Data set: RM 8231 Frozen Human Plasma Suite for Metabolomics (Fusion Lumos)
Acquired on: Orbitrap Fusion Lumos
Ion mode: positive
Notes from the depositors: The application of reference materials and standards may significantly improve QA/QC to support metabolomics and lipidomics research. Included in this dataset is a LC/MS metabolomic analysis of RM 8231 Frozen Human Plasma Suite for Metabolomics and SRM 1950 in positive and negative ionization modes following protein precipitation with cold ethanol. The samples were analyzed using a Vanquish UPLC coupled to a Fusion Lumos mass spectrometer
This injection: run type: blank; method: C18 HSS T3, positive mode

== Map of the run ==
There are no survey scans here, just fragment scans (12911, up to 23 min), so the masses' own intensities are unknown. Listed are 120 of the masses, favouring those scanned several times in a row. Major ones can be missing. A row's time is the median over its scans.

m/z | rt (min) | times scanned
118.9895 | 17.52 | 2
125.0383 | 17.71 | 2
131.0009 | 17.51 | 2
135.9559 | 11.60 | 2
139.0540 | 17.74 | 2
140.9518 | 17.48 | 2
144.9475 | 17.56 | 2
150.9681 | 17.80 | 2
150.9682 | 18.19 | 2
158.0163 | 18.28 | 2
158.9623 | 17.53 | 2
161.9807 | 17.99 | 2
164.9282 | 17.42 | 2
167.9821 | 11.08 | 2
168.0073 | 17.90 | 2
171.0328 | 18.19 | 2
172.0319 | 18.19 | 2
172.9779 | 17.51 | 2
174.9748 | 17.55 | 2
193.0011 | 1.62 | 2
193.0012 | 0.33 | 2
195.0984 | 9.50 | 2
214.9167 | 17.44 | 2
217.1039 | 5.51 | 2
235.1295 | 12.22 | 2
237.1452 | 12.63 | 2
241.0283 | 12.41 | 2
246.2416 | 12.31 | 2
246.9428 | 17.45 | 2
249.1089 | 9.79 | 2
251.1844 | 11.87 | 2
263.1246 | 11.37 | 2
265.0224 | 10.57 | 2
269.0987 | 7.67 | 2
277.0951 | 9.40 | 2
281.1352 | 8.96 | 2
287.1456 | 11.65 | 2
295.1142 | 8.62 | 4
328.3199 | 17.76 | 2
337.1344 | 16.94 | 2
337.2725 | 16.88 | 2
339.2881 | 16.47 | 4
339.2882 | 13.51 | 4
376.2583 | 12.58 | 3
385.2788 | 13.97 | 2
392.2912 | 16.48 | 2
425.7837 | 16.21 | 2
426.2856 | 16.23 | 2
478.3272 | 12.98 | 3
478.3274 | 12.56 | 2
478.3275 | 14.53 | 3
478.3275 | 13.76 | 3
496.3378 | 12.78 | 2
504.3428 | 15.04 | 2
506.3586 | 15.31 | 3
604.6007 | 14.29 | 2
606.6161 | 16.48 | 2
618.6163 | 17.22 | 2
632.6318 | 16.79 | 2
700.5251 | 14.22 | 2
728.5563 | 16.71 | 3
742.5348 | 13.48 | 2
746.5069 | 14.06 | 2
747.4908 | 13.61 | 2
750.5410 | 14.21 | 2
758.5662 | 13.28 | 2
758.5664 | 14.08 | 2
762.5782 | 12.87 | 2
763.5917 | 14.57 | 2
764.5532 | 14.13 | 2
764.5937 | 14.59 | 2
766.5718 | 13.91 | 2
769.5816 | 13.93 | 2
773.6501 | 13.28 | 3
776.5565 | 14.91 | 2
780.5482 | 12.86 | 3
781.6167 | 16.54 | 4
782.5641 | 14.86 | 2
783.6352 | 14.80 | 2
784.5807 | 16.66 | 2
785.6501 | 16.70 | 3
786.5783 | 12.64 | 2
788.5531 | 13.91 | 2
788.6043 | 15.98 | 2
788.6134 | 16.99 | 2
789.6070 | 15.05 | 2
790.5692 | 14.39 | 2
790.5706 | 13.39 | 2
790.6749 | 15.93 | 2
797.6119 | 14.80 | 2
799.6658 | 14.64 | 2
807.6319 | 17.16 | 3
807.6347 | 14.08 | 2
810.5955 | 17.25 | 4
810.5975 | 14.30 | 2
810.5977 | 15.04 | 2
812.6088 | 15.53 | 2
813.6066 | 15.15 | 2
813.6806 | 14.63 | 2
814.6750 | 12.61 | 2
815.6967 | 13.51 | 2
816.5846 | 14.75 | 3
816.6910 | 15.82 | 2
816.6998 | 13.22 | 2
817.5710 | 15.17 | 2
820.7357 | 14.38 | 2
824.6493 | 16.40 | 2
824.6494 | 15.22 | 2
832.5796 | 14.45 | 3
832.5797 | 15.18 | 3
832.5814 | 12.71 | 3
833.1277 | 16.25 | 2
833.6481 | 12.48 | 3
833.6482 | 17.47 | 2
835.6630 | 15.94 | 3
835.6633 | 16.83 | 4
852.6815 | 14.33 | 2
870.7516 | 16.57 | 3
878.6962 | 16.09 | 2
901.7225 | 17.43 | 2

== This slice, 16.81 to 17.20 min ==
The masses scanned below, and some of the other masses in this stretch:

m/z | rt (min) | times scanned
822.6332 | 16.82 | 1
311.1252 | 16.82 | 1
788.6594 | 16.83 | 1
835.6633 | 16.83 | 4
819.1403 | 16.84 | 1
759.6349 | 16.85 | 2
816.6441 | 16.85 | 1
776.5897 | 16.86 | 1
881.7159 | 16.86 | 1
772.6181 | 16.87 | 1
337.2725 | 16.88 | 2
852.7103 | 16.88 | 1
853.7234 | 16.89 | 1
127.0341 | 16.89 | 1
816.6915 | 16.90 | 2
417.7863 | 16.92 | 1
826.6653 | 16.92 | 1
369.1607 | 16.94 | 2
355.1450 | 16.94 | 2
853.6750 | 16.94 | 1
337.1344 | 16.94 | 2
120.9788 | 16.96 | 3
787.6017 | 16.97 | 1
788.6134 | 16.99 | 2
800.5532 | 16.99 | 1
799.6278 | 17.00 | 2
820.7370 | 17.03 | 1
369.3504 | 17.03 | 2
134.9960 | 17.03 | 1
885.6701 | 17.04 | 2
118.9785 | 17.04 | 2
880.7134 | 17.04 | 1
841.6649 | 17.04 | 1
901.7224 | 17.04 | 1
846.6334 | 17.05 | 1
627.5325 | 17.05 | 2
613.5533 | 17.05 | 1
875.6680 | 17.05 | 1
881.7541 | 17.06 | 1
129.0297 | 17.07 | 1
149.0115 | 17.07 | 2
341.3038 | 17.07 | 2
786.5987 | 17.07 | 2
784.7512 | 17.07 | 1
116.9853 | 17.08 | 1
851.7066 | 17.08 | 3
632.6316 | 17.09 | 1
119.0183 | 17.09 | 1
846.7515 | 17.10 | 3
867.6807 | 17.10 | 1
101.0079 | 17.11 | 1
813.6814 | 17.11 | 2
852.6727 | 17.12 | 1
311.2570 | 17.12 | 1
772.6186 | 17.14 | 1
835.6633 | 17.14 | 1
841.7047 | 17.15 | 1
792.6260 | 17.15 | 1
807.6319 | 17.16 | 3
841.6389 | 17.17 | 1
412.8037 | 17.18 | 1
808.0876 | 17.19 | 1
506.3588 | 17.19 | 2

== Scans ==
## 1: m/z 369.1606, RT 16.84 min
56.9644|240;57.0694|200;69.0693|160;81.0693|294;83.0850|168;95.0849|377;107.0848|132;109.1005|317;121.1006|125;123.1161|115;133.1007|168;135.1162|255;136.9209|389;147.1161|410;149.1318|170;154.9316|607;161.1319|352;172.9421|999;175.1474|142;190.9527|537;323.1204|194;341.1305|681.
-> Small ions: 161.1319 C12H17+, 149.1318 C11H17+, 147.1161 C11H15+, 135.1162 C10H15+, 133.1007 C10H13+, 123.1161 C9H15+, 121.1006 C9H13+, 109.1005 C8H13+, 107.0848 C8H11+, 95.0849 C7H11+, 83.0850 C6H11+, 81.0693 C6H9+, 69.0693 C5H9+, 57.0694 C4H9+.

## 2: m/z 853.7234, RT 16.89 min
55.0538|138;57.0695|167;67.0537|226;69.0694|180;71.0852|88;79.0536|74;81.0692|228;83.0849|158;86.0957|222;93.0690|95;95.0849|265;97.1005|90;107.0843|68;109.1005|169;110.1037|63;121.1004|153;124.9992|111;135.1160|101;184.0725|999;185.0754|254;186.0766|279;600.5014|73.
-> Small ions: 135.1160 C10H15+, 121.1004 C9H13+, 109.1005 C8H13+, 107.0843 C8H11+, 97.1005 C7H13+, 95.0849 C7H11+, 93.0690 C7H9+, 86.0957 C5H12N+, 83.0849 C6H11+, 81.0692 C6H9+, 79.0536 C6H7+, 71.0852 C5H11+, 69.0694 C5H9+, 67.0537 C5H7+, 57.0695 C4H9+, 55.0538 C4H7+.

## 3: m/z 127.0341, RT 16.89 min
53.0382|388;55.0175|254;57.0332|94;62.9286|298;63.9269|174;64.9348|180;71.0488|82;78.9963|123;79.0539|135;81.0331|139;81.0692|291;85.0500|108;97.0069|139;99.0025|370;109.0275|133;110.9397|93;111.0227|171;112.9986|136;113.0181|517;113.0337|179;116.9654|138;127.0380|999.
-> Losses from the precursor: C2H4 to 99.0025. Small ions: 53.0382 C4H5+.

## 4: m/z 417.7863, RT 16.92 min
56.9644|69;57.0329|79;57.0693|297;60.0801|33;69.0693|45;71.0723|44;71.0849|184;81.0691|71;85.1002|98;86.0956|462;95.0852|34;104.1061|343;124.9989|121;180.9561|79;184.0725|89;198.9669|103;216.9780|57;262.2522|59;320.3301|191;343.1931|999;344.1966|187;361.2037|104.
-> Small ions: 104.1061 C5H14NO+, 86.0956 C5H12N+, 85.1002 C6H13+, 81.0691 C6H9+, 71.0849 C5H11+, 57.0693 C4H9+, 57.0329 C3H5O+. Often a marker: 104.1061 (choline); isomers are possible.

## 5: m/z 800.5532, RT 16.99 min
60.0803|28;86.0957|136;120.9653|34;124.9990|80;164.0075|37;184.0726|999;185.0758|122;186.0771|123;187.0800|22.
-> Ion formula C45H80NNaO7P+; adduct and structure open. Confidence 0.97. Class: Glycerophospholipids. This ion alone may not settle the call.
Peak formulas, by exact mass: 86.0957 C5H12N+

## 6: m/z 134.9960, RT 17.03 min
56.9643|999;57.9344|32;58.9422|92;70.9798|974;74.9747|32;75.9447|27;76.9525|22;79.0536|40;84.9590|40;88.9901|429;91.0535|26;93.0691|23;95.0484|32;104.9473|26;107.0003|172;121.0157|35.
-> Probably not a sample metabolite as such: calcium adduct ion, CaC2H7O4+. Confidence 0.93.

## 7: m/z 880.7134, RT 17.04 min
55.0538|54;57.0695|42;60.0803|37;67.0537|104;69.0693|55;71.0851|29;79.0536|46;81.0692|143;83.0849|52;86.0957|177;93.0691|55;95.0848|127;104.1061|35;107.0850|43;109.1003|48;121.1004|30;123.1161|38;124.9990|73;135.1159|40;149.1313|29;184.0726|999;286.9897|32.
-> [M+H]+ of PC O-44:4, C52H98NO7P (rule-based lipid annotation).
Peak formulas, by exact mass: 55.0538 C4H7+; 57.0695 C4H9+; 67.0537 C5H7+; 69.0693 C5H9+; 79.0536 C6H7+; 81.0692 C6H9+; 83.0849 C6H11+; 86.0957 C5H12N+; 93.0691 C7H9+; 95.0848 C7H11+; 107.0850 C8H11+; 109.1003 C8H13+; 124.9990 C2H6O4P+; 184.0726 C5H15NO4P+

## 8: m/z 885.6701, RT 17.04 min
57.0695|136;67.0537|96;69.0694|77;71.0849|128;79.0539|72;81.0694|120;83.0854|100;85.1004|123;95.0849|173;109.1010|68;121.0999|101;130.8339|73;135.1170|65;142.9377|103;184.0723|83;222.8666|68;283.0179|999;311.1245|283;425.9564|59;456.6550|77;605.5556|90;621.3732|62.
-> Best ion formula, uncertain: C54H94O7P+. This ion alone may not settle the call.

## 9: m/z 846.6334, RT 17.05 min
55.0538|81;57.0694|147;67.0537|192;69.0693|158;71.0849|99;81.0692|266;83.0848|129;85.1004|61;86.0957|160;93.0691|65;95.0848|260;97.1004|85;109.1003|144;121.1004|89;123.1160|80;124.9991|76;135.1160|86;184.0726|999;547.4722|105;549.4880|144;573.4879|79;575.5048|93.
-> Lipid: PC O-42:7 (C50H88NO7P, [M+H]+).
Peak formulas, by exact mass: 55.0538 C4H7+; 57.0694 C4H9+; 67.0537 C5H7+; 69.0693 C5H9+; 71.0849 C5H11+; 81.0692 C6H9+; 83.0848 C6H11+; 85.1004 C6H13+; 86.0957 C5H12N+; 93.0691 C7H9+; 95.0848 C7H11+; 97.1004 C7H13+; 109.1003 C8H13+; 121.1004 C9H13+; 123.1160 C9H15+; 124.9991 C2H6O4P+; 135.1160 C10H15+; 184.0726 C5H15NO4P+; 547.4722 C38H61NO+•; 549.4880 C38H63NO+•

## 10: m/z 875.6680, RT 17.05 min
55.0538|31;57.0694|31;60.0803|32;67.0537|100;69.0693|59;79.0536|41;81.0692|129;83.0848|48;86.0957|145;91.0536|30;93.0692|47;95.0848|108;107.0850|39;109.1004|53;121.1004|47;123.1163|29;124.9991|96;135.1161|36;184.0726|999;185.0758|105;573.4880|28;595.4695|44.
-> Likely the lipid PC O-44:7 (C52H92NO7P, [M+H]+). The selected precursor is its M+1 isotope peak. Confidence 0.83.

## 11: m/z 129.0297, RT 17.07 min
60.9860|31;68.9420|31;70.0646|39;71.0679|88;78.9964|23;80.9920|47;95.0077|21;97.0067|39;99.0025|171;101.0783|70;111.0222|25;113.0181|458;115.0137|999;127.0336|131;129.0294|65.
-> Probably not a sample metabolite as such: magnesium adduct ion, MgC6H5N2+. Confidence 0.91.

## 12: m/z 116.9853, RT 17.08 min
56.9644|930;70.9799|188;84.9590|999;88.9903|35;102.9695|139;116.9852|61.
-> Reads as inorganic or metal-containing ion. Confidence 0.80.

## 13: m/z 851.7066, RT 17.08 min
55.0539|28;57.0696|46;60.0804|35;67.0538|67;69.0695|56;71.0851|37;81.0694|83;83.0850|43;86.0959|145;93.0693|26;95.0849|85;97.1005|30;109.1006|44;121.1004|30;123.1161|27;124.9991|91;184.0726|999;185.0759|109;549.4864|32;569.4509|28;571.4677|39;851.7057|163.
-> Small ions: 95.0849 C7H11+, 86.0959 C5H12N+, 81.0694 C6H9+, 69.0695 C5H9+, 67.0538 C5H7+.

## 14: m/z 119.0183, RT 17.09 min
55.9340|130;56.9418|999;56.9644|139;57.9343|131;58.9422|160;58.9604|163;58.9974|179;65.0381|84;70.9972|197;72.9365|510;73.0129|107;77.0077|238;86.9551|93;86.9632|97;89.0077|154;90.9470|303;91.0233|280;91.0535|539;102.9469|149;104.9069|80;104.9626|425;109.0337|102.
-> Reads as inorganic or metal-containing ion. A better scan would help confirm this. Confidence 0.78.

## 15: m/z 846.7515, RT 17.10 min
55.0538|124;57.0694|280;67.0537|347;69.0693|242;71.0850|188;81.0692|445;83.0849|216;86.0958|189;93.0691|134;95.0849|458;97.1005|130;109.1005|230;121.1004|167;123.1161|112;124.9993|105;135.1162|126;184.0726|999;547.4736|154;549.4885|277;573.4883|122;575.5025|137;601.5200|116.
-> Small ions: 135.1162 C10H15+, 123.1161 C9H15+, 121.1004 C9H13+, 109.1005 C8H13+, 97.1005 C7H13+, 95.0849 C7H11+, 93.0691 C7H9+, 86.0958 C5H12N+, 83.0849 C6H11+, 81.0692 C6H9+, 71.0850 C5H11+, 69.0693 C5H9+, 67.0537 C5H7+, 57.0694 C4H9+, 55.0538 C4H7+.

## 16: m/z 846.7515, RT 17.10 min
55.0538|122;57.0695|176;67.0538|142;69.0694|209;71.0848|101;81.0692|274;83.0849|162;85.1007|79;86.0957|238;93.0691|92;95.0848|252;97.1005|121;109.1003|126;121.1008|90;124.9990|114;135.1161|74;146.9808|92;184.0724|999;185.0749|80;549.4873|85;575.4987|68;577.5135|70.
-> Small ions: 135.1161 C10H15+, 121.1008 C9H13+, 109.1003 C8H13+, 97.1005 C7H13+, 95.0848 C7H11+, 93.0691 C7H9+, 86.0957 C5H12N+, 85.1007 C6H13+, 83.0849 C6H11+, 81.0692 C6H9+, 71.0848 C5H11+, 69.0694 C5H9+, 67.0538 C5H7+, 57.0695 C4H9+, 55.0538 C4H7+.

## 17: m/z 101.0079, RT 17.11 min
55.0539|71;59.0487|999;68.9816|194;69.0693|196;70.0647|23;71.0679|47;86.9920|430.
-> Probably not a sample metabolite as such: magnesium adduct ion, MgC2H5O3+. A better scan would help confirm this. Confidence 0.95.

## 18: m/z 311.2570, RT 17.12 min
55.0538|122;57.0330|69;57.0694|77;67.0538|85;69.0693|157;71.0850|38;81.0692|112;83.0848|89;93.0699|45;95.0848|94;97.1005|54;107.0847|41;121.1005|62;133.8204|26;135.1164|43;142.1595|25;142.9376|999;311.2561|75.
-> Ion formula C19H35O3+; adduct and structure open. Much of the strong signal is not assigned to this ion.

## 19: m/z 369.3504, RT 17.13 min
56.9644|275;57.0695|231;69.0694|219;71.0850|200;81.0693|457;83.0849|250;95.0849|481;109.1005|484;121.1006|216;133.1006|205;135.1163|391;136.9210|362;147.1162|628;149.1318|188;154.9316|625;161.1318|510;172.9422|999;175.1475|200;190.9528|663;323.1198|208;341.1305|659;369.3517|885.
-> Small ions: 161.1318 C12H17+, 149.1318 C11H17+, 147.1162 C11H15+, 135.1163 C10H15+, 133.1006 C10H13+, 121.1006 C9H13+, 109.1005 C8H13+, 95.0849 C7H11+, 83.0849 C6H11+, 81.0693 C6H9+, 71.0850 C5H11+, 69.0694 C5H9+, 57.0695 C4H9+.

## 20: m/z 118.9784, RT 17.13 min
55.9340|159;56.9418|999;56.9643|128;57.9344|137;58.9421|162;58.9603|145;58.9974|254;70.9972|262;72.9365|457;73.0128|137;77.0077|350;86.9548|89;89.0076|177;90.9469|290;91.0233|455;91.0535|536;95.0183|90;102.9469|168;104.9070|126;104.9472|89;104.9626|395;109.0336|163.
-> Probably not a sample metabolite as such: iron adduct ion, FeC2H7O2+. Confidence 0.97.

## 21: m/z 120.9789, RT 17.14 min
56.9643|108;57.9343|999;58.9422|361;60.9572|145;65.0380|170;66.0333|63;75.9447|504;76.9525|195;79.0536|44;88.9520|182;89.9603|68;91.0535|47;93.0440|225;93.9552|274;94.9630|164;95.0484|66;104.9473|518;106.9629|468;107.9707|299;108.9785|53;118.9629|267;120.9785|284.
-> Reads as inorganic or metal-containing ion. Confidence 0.80.

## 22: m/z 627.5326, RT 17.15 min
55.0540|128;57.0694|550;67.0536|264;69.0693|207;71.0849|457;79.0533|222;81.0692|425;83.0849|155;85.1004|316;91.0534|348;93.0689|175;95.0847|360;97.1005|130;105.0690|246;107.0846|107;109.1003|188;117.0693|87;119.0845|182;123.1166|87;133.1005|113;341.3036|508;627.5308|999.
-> Best ion formula, uncertain: C41H71O4+. Confidence 0.51.
Peak formulas, by exact mass: 55.0540 C4H7+; 57.0694 C4H9+; 67.0536 C5H7+; 69.0693 C5H9+; 71.0849 C5H11+; 79.0533 C6H7+; 81.0692 C6H9+; 83.0849 C6H11+; 85.1004 C6H13+; 91.0534 C7H7+; 93.0689 C7H9+; 95.0847 C7H11+; 97.1005 C7H13+; 105.0690 C8H9+; 107.0846 C8H11+; 109.1003 C8H13+; 117.0693 C9H9+; 119.0845 C9H11+; 123.1166 C9H15+; 133.1005 C10H13+; 341.3036 C21H41O3+; 627.5308 precursor

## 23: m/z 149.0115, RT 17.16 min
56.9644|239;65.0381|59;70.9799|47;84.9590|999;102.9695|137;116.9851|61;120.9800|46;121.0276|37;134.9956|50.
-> Probably not a sample metabolite as such: calcium adduct ion, CaC3H9O4+. Confidence 0.72.

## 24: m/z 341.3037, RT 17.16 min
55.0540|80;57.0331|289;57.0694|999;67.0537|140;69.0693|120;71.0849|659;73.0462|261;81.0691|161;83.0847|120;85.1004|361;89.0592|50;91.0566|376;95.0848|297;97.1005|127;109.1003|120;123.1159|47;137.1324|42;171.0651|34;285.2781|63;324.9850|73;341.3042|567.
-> Likely the lipid MG 18:0 (C21H42O4, [M+H-H2O]+). Confidence 0.83.
Peak formulas, by exact mass: 55.0540 C4H7+; 57.0331 C3H5O+; 57.0694 C4H9+; 67.0537 C5H7+; 69.0693 C5H9+; 71.0849 C5H11+; 81.0691 C6H9+; 83.0847 C6H11+; 85.1004 C6H13+; 95.0848 C7H11+; 97.1005 C7H13+; 109.1003 C8H13+; 123.1159 C9H15+; 137.1324 C10H17+; 341.3042 precursor

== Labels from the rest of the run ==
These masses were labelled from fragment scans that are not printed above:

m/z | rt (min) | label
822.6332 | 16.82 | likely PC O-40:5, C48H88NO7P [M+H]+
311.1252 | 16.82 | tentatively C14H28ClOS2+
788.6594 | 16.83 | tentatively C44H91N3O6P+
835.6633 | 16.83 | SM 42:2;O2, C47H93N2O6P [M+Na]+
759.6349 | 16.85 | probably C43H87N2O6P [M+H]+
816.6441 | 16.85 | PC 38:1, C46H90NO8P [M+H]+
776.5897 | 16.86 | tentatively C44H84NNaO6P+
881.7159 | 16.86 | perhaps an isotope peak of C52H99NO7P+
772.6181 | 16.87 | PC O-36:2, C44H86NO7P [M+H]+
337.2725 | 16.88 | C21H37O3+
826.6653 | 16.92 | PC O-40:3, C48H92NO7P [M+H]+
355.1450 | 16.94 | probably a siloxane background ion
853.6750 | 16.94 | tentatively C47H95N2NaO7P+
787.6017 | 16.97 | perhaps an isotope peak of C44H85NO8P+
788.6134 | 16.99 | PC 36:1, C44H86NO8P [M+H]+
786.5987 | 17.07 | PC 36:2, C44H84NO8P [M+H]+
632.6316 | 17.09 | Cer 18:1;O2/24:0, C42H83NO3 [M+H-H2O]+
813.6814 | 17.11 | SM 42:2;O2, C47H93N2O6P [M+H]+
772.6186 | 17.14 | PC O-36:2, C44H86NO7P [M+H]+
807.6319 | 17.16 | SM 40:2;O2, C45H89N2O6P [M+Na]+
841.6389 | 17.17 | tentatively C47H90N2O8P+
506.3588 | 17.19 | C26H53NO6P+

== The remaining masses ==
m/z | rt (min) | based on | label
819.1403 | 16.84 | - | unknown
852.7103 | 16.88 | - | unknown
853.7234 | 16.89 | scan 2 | unknown
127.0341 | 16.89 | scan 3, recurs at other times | unknown (perhaps background, or a peak's tail)
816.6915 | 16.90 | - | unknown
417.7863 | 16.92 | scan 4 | unknown
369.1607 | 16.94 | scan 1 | unknown
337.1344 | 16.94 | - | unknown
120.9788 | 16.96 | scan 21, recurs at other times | probably an inorganic or metal-containing ion (perhaps background, or a peak's tail)
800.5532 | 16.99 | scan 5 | probably C45H80NNaO7P+
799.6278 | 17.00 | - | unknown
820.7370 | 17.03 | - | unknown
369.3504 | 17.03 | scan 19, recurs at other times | unknown (perhaps background, or a peak's tail)
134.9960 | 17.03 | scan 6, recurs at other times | probably a calcium adduct ion (perhaps background, or a peak's tail)
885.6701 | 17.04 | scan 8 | tentatively C54H94O7P+
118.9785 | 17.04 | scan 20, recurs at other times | probably an iron adduct ion (perhaps background, or a peak's tail)
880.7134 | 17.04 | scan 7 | PC O-44:4, C52H98NO7P [M+H]+
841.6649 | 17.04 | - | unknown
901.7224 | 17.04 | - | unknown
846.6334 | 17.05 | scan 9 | PC O-42:7, C50H88NO7P [M+H]+
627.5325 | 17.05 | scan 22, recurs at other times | tentatively C41H71O4+ (perhaps background, or a peak's tail)
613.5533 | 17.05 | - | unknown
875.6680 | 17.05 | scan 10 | perhaps an isotope peak of C52H93NO7P+
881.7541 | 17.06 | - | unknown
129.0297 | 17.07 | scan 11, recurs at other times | probably a magnesium adduct ion (perhaps background, or a peak's tail)
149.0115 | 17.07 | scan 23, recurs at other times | probably a calcium adduct ion (perhaps background, or a peak's tail)
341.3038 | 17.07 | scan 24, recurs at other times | likely MG 18:0, C21H42O4 [M+H-H2O]+ (perhaps background, or a peak's tail)
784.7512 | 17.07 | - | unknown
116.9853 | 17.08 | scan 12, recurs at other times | probably an inorganic or metal-containing ion (perhaps background, or a peak's tail)
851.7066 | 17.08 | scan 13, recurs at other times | unknown (perhaps background, or a peak's tail)
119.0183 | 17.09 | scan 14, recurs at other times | probably an inorganic or metal-containing ion (perhaps background, or a peak's tail)
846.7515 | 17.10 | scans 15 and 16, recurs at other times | unknown (perhaps background, or a peak's tail)
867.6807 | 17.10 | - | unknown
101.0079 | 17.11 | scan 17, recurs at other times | probably a magnesium adduct ion (perhaps background, or a peak's tail)
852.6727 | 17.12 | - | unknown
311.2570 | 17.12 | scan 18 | probably C19H35O3+ (the spectrum may be mixed)
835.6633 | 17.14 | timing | probably [M+Na]+ of the molecule that gives 813.6814 (SM 42:2;O2)
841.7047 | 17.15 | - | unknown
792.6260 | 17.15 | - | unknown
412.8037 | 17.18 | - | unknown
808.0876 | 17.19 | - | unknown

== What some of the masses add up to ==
- At 17.11 min, 2 masses probably come from one molecule, SM 42:2;O2 (C47H93N2O6P): 813.6814 [M+H]+ and 835.6633 [M+Na]+.